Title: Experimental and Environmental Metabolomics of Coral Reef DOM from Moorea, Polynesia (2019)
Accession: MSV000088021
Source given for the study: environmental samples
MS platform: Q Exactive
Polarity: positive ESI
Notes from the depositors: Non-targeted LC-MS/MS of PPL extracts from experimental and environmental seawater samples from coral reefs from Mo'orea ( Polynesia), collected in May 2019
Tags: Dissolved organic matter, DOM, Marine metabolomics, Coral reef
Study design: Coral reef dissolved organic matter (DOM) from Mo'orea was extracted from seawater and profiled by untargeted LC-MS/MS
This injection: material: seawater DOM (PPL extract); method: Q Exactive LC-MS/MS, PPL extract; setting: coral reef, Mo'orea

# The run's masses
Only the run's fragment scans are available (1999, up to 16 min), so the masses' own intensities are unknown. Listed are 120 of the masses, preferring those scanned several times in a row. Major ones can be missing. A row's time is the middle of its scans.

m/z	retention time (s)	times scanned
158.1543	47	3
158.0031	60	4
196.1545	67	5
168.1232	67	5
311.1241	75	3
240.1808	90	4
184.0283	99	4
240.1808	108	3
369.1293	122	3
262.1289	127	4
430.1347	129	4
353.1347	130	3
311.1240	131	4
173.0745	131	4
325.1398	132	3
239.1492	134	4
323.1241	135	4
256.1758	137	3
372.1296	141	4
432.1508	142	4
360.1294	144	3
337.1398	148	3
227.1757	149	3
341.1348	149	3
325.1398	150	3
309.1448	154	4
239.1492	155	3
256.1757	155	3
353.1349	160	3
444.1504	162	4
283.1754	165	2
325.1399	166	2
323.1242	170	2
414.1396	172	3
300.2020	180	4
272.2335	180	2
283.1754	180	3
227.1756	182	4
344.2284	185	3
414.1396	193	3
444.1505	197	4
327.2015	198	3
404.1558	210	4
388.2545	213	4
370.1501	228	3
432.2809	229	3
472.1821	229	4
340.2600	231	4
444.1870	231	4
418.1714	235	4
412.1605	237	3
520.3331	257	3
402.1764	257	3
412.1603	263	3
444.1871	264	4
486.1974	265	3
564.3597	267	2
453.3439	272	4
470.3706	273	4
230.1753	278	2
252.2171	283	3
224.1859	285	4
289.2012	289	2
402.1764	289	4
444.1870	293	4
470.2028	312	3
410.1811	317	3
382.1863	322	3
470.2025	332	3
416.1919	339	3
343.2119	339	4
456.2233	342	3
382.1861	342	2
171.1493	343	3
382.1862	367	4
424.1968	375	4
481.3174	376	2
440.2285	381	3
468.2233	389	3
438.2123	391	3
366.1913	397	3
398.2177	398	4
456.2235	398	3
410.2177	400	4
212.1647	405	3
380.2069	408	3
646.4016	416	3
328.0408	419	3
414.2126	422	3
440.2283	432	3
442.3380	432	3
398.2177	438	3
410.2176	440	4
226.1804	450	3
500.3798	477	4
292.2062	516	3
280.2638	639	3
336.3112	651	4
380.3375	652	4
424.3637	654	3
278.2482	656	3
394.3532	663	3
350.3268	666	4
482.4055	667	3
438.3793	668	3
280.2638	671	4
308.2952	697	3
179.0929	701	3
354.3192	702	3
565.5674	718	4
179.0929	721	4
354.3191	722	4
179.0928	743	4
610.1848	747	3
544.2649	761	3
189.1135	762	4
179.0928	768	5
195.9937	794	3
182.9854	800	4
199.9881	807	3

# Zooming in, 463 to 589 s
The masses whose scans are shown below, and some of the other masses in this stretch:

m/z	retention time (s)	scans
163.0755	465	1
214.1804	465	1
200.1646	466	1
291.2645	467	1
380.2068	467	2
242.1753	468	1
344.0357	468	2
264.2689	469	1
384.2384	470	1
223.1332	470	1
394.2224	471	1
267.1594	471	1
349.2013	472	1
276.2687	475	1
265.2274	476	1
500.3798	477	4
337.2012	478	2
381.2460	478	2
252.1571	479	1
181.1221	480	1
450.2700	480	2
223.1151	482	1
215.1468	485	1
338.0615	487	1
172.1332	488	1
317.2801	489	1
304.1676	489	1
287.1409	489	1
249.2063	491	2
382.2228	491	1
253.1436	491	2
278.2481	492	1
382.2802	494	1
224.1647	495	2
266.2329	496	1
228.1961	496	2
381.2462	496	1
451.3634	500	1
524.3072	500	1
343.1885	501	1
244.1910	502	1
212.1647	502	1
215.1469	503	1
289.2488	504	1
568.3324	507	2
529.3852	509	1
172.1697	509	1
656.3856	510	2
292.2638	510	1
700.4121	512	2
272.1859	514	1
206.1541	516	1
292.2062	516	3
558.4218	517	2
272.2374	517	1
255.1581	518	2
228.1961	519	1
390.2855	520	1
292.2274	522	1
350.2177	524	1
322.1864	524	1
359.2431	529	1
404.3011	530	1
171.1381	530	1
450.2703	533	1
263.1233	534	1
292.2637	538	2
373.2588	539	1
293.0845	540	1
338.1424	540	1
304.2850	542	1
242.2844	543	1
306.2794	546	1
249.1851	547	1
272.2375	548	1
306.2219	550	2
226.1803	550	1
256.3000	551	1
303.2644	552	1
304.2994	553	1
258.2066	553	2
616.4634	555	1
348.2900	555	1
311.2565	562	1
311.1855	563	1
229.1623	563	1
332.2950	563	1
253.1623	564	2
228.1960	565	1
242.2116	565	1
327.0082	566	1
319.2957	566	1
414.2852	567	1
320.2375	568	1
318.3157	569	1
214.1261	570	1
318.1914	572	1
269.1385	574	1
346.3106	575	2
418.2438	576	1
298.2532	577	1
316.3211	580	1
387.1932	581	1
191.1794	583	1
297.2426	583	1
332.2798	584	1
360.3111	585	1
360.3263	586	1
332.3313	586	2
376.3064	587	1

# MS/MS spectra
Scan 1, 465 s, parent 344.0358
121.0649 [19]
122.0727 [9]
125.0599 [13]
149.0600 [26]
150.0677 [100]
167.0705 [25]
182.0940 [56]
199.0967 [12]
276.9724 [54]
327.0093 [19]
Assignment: Neutral losses: NH3 to 327.0093. Small ions: 125.0599 C7H9O2+, 121.0649 C8H9O+. Candidate ion formulas, none certain: C14H15ClNO5S+, score 0.44. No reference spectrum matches.

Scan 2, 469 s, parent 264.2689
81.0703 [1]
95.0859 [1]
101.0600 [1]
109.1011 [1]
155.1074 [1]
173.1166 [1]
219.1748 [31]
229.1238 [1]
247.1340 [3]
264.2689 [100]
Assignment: Best ion formula, uncertain: C18H34N+. Another ion of the same compound would help confirm this.

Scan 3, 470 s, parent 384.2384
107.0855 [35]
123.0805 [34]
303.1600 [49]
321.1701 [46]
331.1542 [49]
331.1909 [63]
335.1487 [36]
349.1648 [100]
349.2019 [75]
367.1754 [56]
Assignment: Likely formula C20H30O6 ([M+NH4]+, ion C20H34NO6+).
Peak formulas, by exact mass:
- 107.0855 C8H11+
- 123.0805 C8H11O+
- 303.1600 C18H23O4+
- 321.1701 C18H25O5+
- 331.1909 C20H27O4+ (loss of 2 H2O + NH3)
- 349.2019 C20H29O5+ (loss of H2O + NH3)

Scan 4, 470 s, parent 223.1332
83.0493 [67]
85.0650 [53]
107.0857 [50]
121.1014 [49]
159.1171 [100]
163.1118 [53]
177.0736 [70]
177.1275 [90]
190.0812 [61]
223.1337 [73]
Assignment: Likely formula C13H18O3 ([M+H]+, ion C13H19O3+).
Peak formulas, by exact mass:
- 83.0493 C5H7O+ (loss of C8H12O2)
- 85.0650 C5H9O+ (loss of C8H10O2)
- 107.0857 C8H11+ (loss of C5H8O3)
- 121.1014 C9H13+ (loss of C4H6O3)
- 159.1171 C12H15+ (loss of CH2O2 + H2O)
- 163.1118 C11H15O+ (loss of C2H4O2)
- 177.1275 C12H17O+ (loss of CH2O2)
- 223.1337 C13H19O3+ (precursor)

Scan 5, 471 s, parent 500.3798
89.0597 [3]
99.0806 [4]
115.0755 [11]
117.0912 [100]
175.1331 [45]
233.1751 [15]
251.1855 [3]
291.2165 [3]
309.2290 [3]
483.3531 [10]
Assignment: [M+NH4]+ of C24H50O9, probably PPG (8), CC(O)COC(C)COC(C)COC(C)COC(C)COC(C)COC(C)COC(C)CO. Class: Organooxygen compounds.
Ranked candidates for C24H50O9 [M+NH4]+:
- PPG (8), CC(O)COC(C)COC(C)COC(C)COC(C)COC(C)COC(C)COC(C)CO, p=0.76
- OCCCOCCCOCCCOCCCOCCCOCCCOCCCOCCCO, p=0.05
- CC(O)COC(C)COC(C)COC(C)COCC(C)OCC(C)OCC(C)OCC(C)O, p=0.04
- none of these, p=0.15
Peak formulas, by exact mass:
- 115.0755 C6H11O2+
- 117.0912 C6H13O2+
- 175.1331 C9H19O3+
- 233.1751 C12H25O4+
- 483.3531 C24H51O9+ (loss of NH3)

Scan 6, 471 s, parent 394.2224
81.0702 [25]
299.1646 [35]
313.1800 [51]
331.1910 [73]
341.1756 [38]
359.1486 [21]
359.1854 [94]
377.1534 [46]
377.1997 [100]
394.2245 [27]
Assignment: Likely formula C21H28O6 ([M+NH4]+, ion C21H32NO6+).
Peak formulas, by exact mass:
- 81.0702 C6H9+
- 299.1646 C19H23O3+
- 313.1800 C20H25O3+
- 331.1910 C20H27O4+ (loss of CH5NO2)
- 341.1756 C21H25O4+ (loss of 2 H2O + NH3)
- 359.1854 C21H27O5+ (loss of H2O + NH3)
- 394.2245 C21H32NO6+ (precursor)

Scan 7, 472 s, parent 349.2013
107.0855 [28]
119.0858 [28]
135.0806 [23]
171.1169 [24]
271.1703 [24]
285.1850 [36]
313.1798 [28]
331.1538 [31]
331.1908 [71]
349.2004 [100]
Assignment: Comes out with scan 3, and together they fit one molecule, C20H30O6, as [M+NH4]+ there and [M+H-H2O]+ here. The ion is then C20H29O5+.
Peak formulas, by exact mass:
- 107.0855 C8H11+
- 119.0858 C9H11+
- 135.0806 C9H11O+
- 171.1169 C13H15+ (loss of C7H14O5)
- 271.1703 C18H23O2+ (loss of C2H6O3)
- 285.1850 C19H25O2+ (loss of CH2O2 + H2O)
- 313.1798 C20H25O3+ (loss of 2 H2O)
- 331.1908 C20H27O4+ (loss of H2O)
- 349.2004 C20H29O5+ (precursor)

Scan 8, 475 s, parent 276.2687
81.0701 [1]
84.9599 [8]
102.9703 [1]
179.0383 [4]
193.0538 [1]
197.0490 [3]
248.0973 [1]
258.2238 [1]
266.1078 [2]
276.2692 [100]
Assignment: Best ion formula, uncertain: C19H34N+. A better scan would help confirm this.

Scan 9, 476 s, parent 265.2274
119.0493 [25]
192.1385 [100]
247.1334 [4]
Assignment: Best ion formula, uncertain: C16H29N2O+. This spectrum alone may not be enough to confirm it.
Peak formulas, by exact mass:
- 119.0493 C8H7O+
- 192.1385 C12H18NO+ (loss of C4H11N)

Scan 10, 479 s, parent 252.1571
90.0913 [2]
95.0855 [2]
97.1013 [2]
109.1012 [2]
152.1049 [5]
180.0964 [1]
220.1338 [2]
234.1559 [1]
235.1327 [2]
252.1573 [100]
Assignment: Best ion formula, uncertain: C12H23NNaO3+.
Peak formulas, by exact mass:
- 90.0913 C4H12NO+ (loss of C8H11NaO2)
- 95.0855 C7H11+ (loss of C5H12NNaO3)
- 97.1013 C7H13+ (loss of C5H10NNaO3)
- 109.1012 C8H13+ (loss of C4H10NNaO3)
- 152.1049 C7H15NNaO+ (loss of C5H8O2)
- 252.1573 C12H23NNaO3+ (precursor)

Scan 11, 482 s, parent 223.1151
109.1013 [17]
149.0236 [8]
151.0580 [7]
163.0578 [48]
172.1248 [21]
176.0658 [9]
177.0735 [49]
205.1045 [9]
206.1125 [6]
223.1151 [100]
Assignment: Likely formula C13H18OS ([M+H]+, ion C13H19OS+).
Peak formulas, by exact mass:
- 109.1013 C8H13+ (loss of C5H6OS)
- 151.0580 C9H11S+ (loss of C4H8O)
- 163.0578 C10H11S+ (loss of C3H8O)
- 172.1248 C13H16+•
- 176.0658 C11H12S+•
- 177.0735 C11H13S+ (loss of C2H6O)
- 205.1045 C13H17S+ (loss of H2O)
- 206.1125 C13H18S+•
- 223.1151 C13H19OS+ (precursor)

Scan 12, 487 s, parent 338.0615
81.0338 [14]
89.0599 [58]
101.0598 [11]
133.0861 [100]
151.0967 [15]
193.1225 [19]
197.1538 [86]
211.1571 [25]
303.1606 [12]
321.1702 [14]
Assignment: Small ions: 133.0861 C6H13O3+, 101.0598 C5H9O2+, 89.0599 C4H9O2+, 81.0338 C5H5O+. No formula scored well. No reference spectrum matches.

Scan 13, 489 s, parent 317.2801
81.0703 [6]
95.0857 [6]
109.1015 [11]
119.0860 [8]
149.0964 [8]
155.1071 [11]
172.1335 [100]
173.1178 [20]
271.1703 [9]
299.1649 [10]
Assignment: Best ion formula, uncertain: C17H37N2O3+. Another ion of the same compound would help confirm this.
Peak formulas, by exact mass:
- 81.0703 C6H9+
- 95.0857 C7H11+
- 109.1015 C8H13+
- 119.0860 C9H11+
- 149.0964 C10H13O+
- 155.1071 C9H15O2+
- 172.1335 C9H18NO2+ (loss of C8H19NO)
- 173.1178 C9H17O3+ (loss of C8H20N2)

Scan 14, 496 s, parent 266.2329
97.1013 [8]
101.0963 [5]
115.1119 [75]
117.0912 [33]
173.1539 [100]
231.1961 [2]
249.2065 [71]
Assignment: [M+NH4]+ of C13H28O4, probably Tri(propylene glycol) butyl ether, CCCCOCC(C)OCC(C)OCC(C)O. Class: Organooxygen compounds.
Ranked candidates for C13H28O4 [M+NH4]+:
- Tri(propylene glycol) butyl ether, CCCCOCC(C)OCC(C)OCC(C)O, p=0.71
- 3-[3-(3-butoxypropoxy)propoxy]propan-1-ol, CCCCOCCCOCCCOCCCO, p=0.08
- none of these, p=0.21
Peak formulas, by exact mass:
- 97.1013 C7H13+
- 101.0963 C6H13O+
- 115.1119 C7H15O+
- 117.0912 C6H13O2+
- 173.1539 C10H21O2+
- 249.2065 C13H29O4+ (loss of NH3)

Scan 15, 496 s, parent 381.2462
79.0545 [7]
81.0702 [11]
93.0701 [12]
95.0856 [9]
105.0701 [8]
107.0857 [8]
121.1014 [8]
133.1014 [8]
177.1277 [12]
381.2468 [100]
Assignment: Candidate ion formulas, none certain: C22H37O3S+, score 0.57. Under C22H37O3S+: fragment formulas: 177.1277 C12H17O+, 133.1014 C10H13+, 121.1014 C9H13+, 107.0857 C8H11+, 105.0701 C8H9+, 95.0856 C7H11+, 93.0701 C7H9+, 81.0702 C6H9+, 79.0545 C6H7+. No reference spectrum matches.

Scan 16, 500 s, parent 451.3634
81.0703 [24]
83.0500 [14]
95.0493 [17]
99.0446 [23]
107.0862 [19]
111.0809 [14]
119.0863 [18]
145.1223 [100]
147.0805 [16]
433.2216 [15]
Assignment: Best ion formula, uncertain: C24H51O7+. A better scan would help confirm this.
Peak formulas, by exact mass:
- 81.0703 C6H9+
- 83.0500 C5H7O+
- 95.0493 C6H7O+
- 99.0446 C5H7O2+
- 107.0862 C8H11+
- 111.0809 C7H11O+
- 119.0863 C9H11+
- 145.1223 C8H17O2+
- 147.0805 C10H11O+

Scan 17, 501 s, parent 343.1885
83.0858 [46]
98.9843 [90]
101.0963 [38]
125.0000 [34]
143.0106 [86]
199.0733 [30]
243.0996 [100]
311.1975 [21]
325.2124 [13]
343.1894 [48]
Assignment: [M+H]+ of C14H31O7P; best candidate, uncertain: bis(2-butoxyethyl) 2-hydroxyethyl phosphate, CCCCOCCOP(=O)(OCCO)OCCOCCCC. Class: Organic phosphoric acids and derivatives.
Ranked candidates for C14H31O7P [M+H]+:
- bis(2-butoxyethyl) 2-hydroxyethyl phosphate, CCCCOCCOP(=O)(OCCO)OCCOCCCC, p=0.60
- CCCCOCCOCCOP(=O)(O)OCCOCCCC (in silico), p=0.05
- none of these, p=0.35
Peak formulas, by exact mass:
- 83.0858 C6H11+
- 98.9843 H4O4P+
- 101.0963 C6H13O+
- 125.0000 C2H6O4P+
- 143.0106 C2H8O5P+
- 199.0733 C6H16O5P+ (loss of C8H16O2)
- 243.0996 C8H20O6P+ (loss of C6H12O)
- 343.1894 C14H32O7P+ (precursor)

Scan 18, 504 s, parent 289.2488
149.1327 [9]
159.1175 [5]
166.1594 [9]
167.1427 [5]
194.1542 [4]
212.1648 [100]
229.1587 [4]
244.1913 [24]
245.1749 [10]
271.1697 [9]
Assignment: Best ion formula, uncertain: C15H33N2O3+.
Peak formulas, by exact mass:
- 149.1327 C11H17+
- 194.1542 C12H20NO+
- 212.1648 C12H22NO2+
- 244.1913 C13H26NO3+ (loss of C2H7N)

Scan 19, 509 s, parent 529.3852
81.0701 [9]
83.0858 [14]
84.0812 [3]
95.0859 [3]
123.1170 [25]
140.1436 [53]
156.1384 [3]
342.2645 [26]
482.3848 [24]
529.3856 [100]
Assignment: Best ion formula, uncertain: C28H53N2O7+.
Peak formulas, by exact mass:
- 81.0701 C6H9+
- 83.0858 C6H11+
- 84.0812 C5H10N+
- 95.0859 C7H11+
- 123.1170 C9H15+
- 140.1436 C9H18N+
- 156.1384 C9H18NO+
- 342.2645 C19H36NO4+ (loss of C9H17NO3)
- 529.3856 C28H53N2O7+ (precursor)

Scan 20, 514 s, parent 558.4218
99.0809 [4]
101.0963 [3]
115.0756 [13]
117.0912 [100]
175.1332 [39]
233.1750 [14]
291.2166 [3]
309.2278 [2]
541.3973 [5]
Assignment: [M+NH4]+ of C27H56O10; best candidate, uncertain: PPG (9), CC(O)COC(C)COC(C)COC(C)COC(C)COC(C)COC(C)COC(C)COC(C)CO. Class: Organooxygen compounds.
Ranked candidates for C27H56O10 [M+NH4]+:
- PPG (9), CC(O)COC(C)COC(C)COC(C)COC(C)COC(C)COC(C)COC(C)COC(C)CO, p=0.67
- none of these, p=0.33
Peak formulas, by exact mass:
- 99.0809 C6H11O+
- 115.0756 C6H11O2+
- 117.0912 C6H13O2+
- 175.1332 C9H19O3+
- 233.1750 C12H25O4+

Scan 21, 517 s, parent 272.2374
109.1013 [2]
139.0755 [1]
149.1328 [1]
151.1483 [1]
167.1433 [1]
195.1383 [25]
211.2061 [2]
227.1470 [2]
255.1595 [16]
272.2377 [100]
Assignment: Small ions: 151.1483 C11H19+, 149.1328 C11H17+, 109.1013 C8H13+. No formula scored well. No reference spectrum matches.

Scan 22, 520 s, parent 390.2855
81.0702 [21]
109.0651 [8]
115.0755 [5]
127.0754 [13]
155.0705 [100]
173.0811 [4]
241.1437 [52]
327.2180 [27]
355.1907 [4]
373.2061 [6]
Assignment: Best ion formula, uncertain: C20H40NO6+.
Peak formulas, by exact mass:
- 81.0702 C6H9+
- 109.0651 C7H9O+
- 115.0755 C6H11O2+
- 127.0754 C7H11O2+
- 155.0705 C8H11O3+
- 327.2180 C18H31O5+

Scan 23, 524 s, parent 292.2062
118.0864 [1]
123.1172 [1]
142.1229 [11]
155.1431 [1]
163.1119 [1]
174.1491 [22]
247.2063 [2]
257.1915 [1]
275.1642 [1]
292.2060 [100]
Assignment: Best ion formula, uncertain: C21H26N+. This spectrum alone may not be enough to confirm it.

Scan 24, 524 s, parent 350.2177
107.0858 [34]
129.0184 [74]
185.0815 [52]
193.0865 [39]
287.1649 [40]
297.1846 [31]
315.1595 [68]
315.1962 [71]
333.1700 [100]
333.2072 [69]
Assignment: The ion is C16H32NO7+. A better scan would help confirm this.

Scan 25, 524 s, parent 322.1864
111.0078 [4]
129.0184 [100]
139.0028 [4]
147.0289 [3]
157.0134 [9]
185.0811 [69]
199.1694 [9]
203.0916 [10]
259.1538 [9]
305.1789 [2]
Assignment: Tentatively 1,3-Dibutyl citrate, CCCCOC(=O)CC(O)(CC(=O)OCCCC)C(=O)O or a related isomer (C14H24O7, [M+NH4]+).
Ranked candidates for C14H24O7 [M+NH4]+:
- 1,3-Dibutyl citrate, CCCCOC(=O)CC(O)(CC(=O)OCCCC)C(=O)O, p=0.28
- 5-butoxy-3-butoxycarbonyl-3-hydroxy-5-oxopentanoic acid, CCCCOC(=O)CC(O)(CC(=O)O)C(=O)OCCCC, p=0.09
- none of these, p=0.63
Peak formulas, by exact mass:
- 129.0184 C5H5O4+
- 157.0134 C6H5O5+
- 199.1694 C12H23O2+ (loss of C2H5NO5)
- 203.0916 C9H15O5+ (loss of C5H13NO2)
- 259.1538 C13H23O5+ (loss of CH5NO2)

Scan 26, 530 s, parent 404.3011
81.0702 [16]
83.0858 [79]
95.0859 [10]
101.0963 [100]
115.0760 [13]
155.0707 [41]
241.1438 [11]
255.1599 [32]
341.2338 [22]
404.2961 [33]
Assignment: Best ion formula, uncertain: C21H42NO6+.
Peak formulas, by exact mass:
- 81.0702 C6H9+
- 83.0858 C6H11+
- 95.0859 C7H11+
- 101.0963 C6H13O+
- 115.0760 C6H11O2+
- 155.0707 C8H11O3+

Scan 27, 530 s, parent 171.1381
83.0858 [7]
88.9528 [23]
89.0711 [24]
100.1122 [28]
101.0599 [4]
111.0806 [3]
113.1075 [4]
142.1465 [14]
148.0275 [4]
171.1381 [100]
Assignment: Likely formula C10H18O2 ([M+H]+, ion C10H19O2+).

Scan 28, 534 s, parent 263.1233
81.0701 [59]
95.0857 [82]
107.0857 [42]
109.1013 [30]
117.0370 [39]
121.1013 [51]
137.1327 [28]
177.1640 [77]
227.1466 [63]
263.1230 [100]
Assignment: Best ion formula, uncertain: C13H24ClOS+.
Peak formulas, by exact mass:
- 81.0701 C6H9+ (loss of C7H15ClOS)
- 95.0857 C7H11+ (loss of C6H13ClOS)
- 107.0857 C8H11+
- 109.1013 C8H13+ (loss of C5H11ClOS)
- 117.0370 C5H9OS+ (loss of C8H15Cl)
- 121.1013 C9H13+
- 137.1327 C10H17+ (loss of C3H7ClOS)
- 177.1640 C13H21+
- 227.1466 C13H23OS+ (loss of HCl)
- 263.1230 C13H24ClOS+ (precursor)

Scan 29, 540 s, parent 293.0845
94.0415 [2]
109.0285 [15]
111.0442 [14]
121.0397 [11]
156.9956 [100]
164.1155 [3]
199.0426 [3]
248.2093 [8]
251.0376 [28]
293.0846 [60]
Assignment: [M+H]+ of C15H16O4S; best candidate, uncertain: 4-((4-Isopropoxyphenyl)sulfonyl)phenol, CC(C)Oc1ccc(S(=O)(=O)c2ccc(O)cc2)cc1. Class: Benzene and substituted derivatives.
Ranked candidates for C15H16O4S [M+H]+:
- 4-((4-Isopropoxyphenyl)sulfonyl)phenol, CC(C)Oc1ccc(S(=O)(=O)c2ccc(O)cc2)cc1, p=0.53
- none of these, p=0.47
Peak formulas, by exact mass:
- 109.0285 C6H5O2+ (loss of C9H12O2S)
- 111.0442 C6H7O2+ (loss of C9H10O2S)
- 156.9956 C6H5O3S+ (loss of C9H12O)
- 251.0376 C12H11O4S+ (loss of C3H6)
- 293.0846 C15H17O4S+ (precursor)

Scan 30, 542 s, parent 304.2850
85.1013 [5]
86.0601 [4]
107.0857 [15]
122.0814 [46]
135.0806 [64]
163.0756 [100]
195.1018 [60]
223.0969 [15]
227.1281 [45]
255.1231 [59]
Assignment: Likely formula C17H37NO3 ([M+H]+, ion C17H38NO3+).

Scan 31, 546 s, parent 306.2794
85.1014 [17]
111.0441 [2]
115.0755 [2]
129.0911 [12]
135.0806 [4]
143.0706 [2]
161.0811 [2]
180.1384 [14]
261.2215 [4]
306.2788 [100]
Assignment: Likely formula C20H35NO ([M+H]+, ion C20H36NO+). Class: Benzene and substituted derivatives.
Peak formulas, by exact mass:
- 85.1014 C6H13+
- 135.0806 C9H11O+ (loss of C11H25N)
- 180.1384 C11H18NO+ (loss of C9H18)
- 261.2215 C18H29O+ (loss of C2H7N)
- 306.2788 C20H36NO+ (precursor)

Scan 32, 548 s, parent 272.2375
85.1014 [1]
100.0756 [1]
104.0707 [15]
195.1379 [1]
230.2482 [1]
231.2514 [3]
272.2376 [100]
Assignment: Small ions: 85.1014 C6H13+. No formula scored well. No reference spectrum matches.

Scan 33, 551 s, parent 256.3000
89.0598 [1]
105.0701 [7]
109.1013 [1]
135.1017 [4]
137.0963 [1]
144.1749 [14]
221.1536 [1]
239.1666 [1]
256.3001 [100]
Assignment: The ion is C17H38N+.

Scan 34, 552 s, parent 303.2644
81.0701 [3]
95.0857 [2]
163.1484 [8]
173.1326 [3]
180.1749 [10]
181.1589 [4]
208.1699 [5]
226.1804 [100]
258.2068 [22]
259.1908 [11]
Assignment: Best ion formula, uncertain: C16H35N2O3+.
Peak formulas, by exact mass:
- 163.1484 C12H19+
- 208.1699 C13H22NO+
- 226.1804 C13H24NO2+
- 258.2068 C14H28NO3+ (loss of C2H7N)

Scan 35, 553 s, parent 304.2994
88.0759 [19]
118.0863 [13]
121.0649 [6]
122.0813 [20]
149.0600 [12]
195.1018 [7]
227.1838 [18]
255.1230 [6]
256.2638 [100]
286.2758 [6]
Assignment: Best ion formula, uncertain: C21H38N+. A better scan would help confirm this.

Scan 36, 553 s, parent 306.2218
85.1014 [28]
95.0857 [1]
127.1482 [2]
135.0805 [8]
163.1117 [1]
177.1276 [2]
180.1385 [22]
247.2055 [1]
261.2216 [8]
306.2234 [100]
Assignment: Small ions: 127.1482 C9H19+, 85.1014 C6H13+. No formula scored well. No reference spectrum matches.

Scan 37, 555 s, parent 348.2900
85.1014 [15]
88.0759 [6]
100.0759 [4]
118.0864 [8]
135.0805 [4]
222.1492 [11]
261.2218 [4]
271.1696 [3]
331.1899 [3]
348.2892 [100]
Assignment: Best ion formula, uncertain: C22H38NO2+.
Peak formulas, by exact mass:
- 85.1014 C6H13+
- 88.0759 C4H10NO+
- 100.0759 C5H10NO+
- 118.0864 C5H12NO2+
- 135.0805 C9H11O+
- 222.1492 C13H20NO2+ (loss of C9H18)
- 261.2218 C18H29O+ (loss of C4H9NO)
- 348.2892 C22H38NO2+ (precursor)

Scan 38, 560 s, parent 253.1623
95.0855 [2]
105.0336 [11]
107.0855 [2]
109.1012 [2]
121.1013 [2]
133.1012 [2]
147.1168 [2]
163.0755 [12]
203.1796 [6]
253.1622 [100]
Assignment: Small ions: 147.1168 C11H15+, 133.1012 C10H13+, 121.1013 C9H13+, 109.1012 C8H13+, 107.0855 C8H11+, 95.0855 C7H11+. No formula scored well. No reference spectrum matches.

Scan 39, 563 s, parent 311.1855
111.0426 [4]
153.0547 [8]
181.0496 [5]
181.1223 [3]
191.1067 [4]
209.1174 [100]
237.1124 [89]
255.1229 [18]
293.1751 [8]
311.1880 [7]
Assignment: Likely formula C17H26O5 ([M+H]+, ion C17H27O5+).
Peak formulas, by exact mass:
- 153.0547 C8H9O3+ (loss of C9H18O2)
- 181.0496 C9H9O4+ (loss of C8H18O)
- 191.1067 C12H15O2+ (loss of C5H12O3)
- 209.1174 C12H17O3+ (loss of C5H10O2)
- 237.1124 C13H17O4+ (loss of C4H10O)
- 255.1229 C13H19O5+ (loss of C4H8)
- 293.1751 C17H25O4+ (loss of H2O)
- 311.1880 C17H27O5+ (precursor)

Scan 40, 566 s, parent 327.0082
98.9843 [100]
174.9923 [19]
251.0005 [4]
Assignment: Best ion formula, uncertain: C9H19Cl3O4P+.
Ranked candidates for C9H18Cl3O4P [M+H]+:
- Tris(2-chloropropyl) phosphate, CC(Cl)COP(=O)(OCC(C)Cl)OCC(C)Cl, p=0.39
- Tris(1-chloro-2-propyl)phosphate, CC(CCl)OP(=O)(OC(C)CCl)OC(C)CCl, p=0.17
- bis(1-chloropropan-2-yl) 2-chloropropyl phosphate, CC(Cl)COP(=O)(OC(C)CCl)OC(C)CCl, p=0.06
- 1-chloropropan-2-yl bis(2-chloropropyl) phosphate, CC(Cl)COP(=O)(OCC(C)Cl)OC(C)CCl, p=0.04
- Tris(3-chloropropyl) phosphate, O=P(OCCCCl)(OCCCCl)OCCCCl, p=0.04
- none of these, p=0.30

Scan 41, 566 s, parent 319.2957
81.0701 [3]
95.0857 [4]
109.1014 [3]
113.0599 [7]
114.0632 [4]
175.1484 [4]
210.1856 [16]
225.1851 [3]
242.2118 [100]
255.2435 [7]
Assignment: Best ion formula, uncertain: C17H39N2O3+. Another ion of the same compound would help confirm this.
Peak formulas, by exact mass:
- 113.0599 C6H9O2+
- 242.2118 C14H28NO2+
- 255.2435 C15H31N2O+

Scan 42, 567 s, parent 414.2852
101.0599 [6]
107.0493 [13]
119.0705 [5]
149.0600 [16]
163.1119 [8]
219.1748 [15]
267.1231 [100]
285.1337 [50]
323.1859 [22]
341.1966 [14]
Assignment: The ion is C22H40NO6+. Much of the strong signal is not assigned to this ion.

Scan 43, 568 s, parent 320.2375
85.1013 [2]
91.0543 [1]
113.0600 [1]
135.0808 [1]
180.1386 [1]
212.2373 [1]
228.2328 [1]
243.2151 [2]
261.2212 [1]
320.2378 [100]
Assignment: Small ions: 113.0600 C6H9O2+, 91.0543 C7H7+, 85.1013 C6H13+. No formula scored well. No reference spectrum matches.

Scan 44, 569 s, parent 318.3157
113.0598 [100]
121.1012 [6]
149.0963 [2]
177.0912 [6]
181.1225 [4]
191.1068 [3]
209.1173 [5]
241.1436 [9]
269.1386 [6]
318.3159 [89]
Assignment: Small ions: 121.1012 C9H13+, 113.0598 C6H9O2+. No formula scored well. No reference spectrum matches.

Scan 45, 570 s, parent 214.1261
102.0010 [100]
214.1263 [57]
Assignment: Likely formula C11H19NOS ([M+H]+, ion C11H20NOS+). A better scan would help confirm this.
Ranked candidates for C11H19NOS [M+H]+:
- Octhilinone, CCCCCCCCn1sccc1=O, p=0.20
- none of these, p=0.80
Peak formulas, by exact mass:
- 102.0010 C3H4NOS+ (loss of C8H16)
- 214.1263 C11H20NOS+ (precursor)

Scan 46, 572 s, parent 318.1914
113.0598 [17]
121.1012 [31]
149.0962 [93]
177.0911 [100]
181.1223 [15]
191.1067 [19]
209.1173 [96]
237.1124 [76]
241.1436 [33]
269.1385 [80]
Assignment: Likely formula C15H24O6 ([M+NH4]+, ion C15H28NO6+).
Peak formulas, by exact mass:
- 113.0598 C6H9O2+
- 121.1012 C9H13+ (loss of C6H15NO6)
- 149.0962 C10H13O+
- 181.1223 C11H17O2+ (loss of C4H11NO4)
- 191.1067 C12H15O2+
- 209.1173 C12H17O3+
- 237.1124 C13H17O4+
- 241.1436 C13H21O4+ (loss of C2H7NO2)
- 269.1385 C14H21O5+

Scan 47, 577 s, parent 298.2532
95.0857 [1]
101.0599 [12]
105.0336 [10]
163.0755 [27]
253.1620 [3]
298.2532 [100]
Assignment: Best ion formula, uncertain: C21H32N+. May be an in-source fragment.

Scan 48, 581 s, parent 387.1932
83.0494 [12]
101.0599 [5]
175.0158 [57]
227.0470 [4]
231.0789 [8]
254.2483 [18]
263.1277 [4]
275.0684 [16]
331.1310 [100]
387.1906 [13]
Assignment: Likely formula C21H26N2O5 ([M+H]+, ion C21H27N2O5+).

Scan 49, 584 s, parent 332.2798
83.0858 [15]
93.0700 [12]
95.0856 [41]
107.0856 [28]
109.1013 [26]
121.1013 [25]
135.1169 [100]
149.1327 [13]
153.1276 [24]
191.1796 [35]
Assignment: Likely formula C18H34O4 ([M+NH4]+, ion C18H38NO4+).
Ranked candidates for C18H34O4 [M+NH4]+:
- CC(C)CC(C)(C#CC(C)(CC(C)C)OCCO)OCCO, p=0.29
- none of these, p=0.71
Peak formulas, by exact mass:
- 83.0858 C6H11+
- 93.0700 C7H9+
- 95.0856 C7H11+
- 107.0856 C8H11+
- 109.1013 C8H13+
- 121.1013 C9H13+
- 135.1169 C10H15+
- 149.1327 C11H17+
- 153.1276 C10H17O+

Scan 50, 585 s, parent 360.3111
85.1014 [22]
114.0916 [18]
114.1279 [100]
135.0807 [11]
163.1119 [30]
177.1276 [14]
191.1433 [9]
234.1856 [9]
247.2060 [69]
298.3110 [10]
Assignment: Best ion formula, uncertain: C20H42NO4+. A better scan would help confirm this.
Peak formulas, by exact mass:
- 85.1014 C6H13+
- 135.0807 C9H11O+
- 163.1119 C11H15O+
- 177.1276 C12H17O+
- 191.1433 C13H19O+
- 247.2060 C17H27O+
- 298.3110 C19H40NO+ (loss of CH2O3)

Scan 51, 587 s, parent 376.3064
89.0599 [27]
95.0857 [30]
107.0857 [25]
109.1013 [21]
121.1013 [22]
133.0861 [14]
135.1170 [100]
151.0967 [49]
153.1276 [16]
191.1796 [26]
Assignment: Candidate ion formulas, none certain: C20H42NO5+, score 0.79. Under C20H42NO5+: assigned ions: 191.1796 C14H23+, 153.1276 C10H17O+, 151.0967 C6H15O4+, 135.1170 C10H15+, 121.1013 C9H13+, 109.1013 C8H13+, 107.0857 C8H11+, 95.0857 C7H11+. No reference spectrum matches.

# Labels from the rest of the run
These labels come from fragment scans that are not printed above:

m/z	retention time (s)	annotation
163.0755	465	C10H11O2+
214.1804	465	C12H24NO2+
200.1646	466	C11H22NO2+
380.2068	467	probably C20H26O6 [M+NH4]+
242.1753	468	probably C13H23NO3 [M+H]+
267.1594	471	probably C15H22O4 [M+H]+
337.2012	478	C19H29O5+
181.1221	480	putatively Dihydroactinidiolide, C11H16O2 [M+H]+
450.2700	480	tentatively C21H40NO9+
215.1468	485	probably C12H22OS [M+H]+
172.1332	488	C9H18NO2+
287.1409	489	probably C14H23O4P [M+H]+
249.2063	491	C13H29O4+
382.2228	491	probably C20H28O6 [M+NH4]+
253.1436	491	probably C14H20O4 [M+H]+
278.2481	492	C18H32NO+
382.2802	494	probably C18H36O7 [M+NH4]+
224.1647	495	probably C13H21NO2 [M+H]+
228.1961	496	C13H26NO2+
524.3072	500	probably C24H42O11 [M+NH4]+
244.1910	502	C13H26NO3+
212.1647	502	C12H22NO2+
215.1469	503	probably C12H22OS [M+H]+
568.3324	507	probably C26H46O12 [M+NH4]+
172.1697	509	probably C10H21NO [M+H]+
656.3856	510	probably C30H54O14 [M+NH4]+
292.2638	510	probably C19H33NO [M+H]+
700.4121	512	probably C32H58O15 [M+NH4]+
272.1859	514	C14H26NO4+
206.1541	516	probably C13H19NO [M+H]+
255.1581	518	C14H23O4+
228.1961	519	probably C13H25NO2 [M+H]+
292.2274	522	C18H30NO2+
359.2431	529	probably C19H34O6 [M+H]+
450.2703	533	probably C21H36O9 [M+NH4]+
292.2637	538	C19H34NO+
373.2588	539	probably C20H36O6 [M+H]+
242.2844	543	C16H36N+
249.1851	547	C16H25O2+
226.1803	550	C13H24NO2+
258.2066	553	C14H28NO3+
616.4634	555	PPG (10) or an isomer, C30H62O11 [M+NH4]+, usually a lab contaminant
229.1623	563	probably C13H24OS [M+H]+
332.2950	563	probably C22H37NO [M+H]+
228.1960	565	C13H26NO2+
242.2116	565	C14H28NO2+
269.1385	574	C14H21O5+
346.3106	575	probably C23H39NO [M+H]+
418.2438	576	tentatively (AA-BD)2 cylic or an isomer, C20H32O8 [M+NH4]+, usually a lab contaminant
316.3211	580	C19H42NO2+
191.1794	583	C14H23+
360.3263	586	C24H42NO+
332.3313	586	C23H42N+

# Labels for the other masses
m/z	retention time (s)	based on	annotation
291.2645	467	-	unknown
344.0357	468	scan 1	unknown
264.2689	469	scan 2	tentatively C18H34N+
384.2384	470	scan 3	probably C20H30O6 [M+NH4]+
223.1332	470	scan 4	probably C13H18O3 [M+H]+
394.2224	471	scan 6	probably C21H28O6 [M+NH4]+
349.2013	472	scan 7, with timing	probably [M+H-H2O]+ of the molecule that gives 384.2384 (C20H30O6)
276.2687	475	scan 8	tentatively C19H34N+
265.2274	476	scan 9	tentatively C16H29N2O+
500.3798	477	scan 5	likely PPG (8), C24H50O9 [M+NH4]+, usually a lab contaminant
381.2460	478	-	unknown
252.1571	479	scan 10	tentatively C12H23NNaO3+
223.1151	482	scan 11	probably C13H18OS [M+H]+
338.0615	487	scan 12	unknown
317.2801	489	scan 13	tentatively C17H37N2O3+
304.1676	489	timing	probably [M+NH4]+ of the molecule that gives 287.1409 (C14H23O4P)
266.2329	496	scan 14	likely Tri(propylene glycol) butyl ether, C13H28O4 [M+NH4]+, usually a lab contaminant
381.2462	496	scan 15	unknown
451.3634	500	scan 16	tentatively C24H51O7+
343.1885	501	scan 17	tentatively bis(2-butoxyethyl) 2-hydroxyethyl phosphate, C14H31O7P [M+H]+, usually a lab contaminant
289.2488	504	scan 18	tentatively C15H33N2O3+
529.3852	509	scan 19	tentatively C28H53N2O7+
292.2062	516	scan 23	tentatively C21H26N+
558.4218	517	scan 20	tentatively PPG (9), C27H56O10 [M+NH4]+, usually a lab contaminant
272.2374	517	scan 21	unknown
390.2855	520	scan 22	tentatively C20H40NO6+
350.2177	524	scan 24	probably C16H32NO7+
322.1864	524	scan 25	tentatively 1,3-Dibutyl citrate or an isomer, C14H24O7 [M+NH4]+, usually a lab contaminant
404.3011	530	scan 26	tentatively C21H42NO6+
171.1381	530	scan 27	probably C10H18O2 [M+H]+
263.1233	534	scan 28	tentatively C13H24ClOS+
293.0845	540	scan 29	tentatively 4-((4-Isopropoxyphenyl)sulfonyl)phenol, C15H16O4S [M+H]+, usually a lab contaminant
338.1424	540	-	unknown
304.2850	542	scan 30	probably C17H37NO3 [M+H]+
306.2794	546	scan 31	probably C20H35NO [M+H]+
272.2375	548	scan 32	unknown
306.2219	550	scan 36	unknown
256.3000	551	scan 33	probably C17H38N+
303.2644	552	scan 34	tentatively C16H35N2O3+
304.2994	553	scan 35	tentatively C21H38N+
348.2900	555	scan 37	tentatively C22H38NO2+
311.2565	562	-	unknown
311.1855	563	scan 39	probably C17H26O5 [M+H]+
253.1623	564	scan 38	unknown
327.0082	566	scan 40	tentatively C9H19Cl3O4P+
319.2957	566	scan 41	tentatively C17H39N2O3+
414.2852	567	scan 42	probably C22H40NO6+ (the spectrum may be mixed)
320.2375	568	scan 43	unknown
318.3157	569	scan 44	unknown
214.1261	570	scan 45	probably C11H19NOS [M+H]+
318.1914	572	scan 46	probably C15H24O6 [M+NH4]+
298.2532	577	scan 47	tentatively C21H32N+
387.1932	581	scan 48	probably C21H26N2O5 [M+H]+
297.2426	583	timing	probably [M+H-H2O]+ of the molecule that gives 332.2798 (C18H34O4)
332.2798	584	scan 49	probably C18H34O4 [M+NH4]+
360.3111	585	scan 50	tentatively C20H42NO4+
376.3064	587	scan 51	unknown

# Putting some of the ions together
- At 470 s, 2 masses probably come from one molecule, C20H30O6: 384.2384 [M+NH4]+ and 349.2013 [M+H-H2O]+.
- At 489 s, 2 masses probably come from one molecule, C14H23O4P: 287.1409 [M+H]+ and 304.1676 [M+NH4]+.
- At 584 s, 2 masses probably come from one molecule, C18H34O4: 332.2798 [M+NH4]+ and 297.2426 [M+H-H2O]+.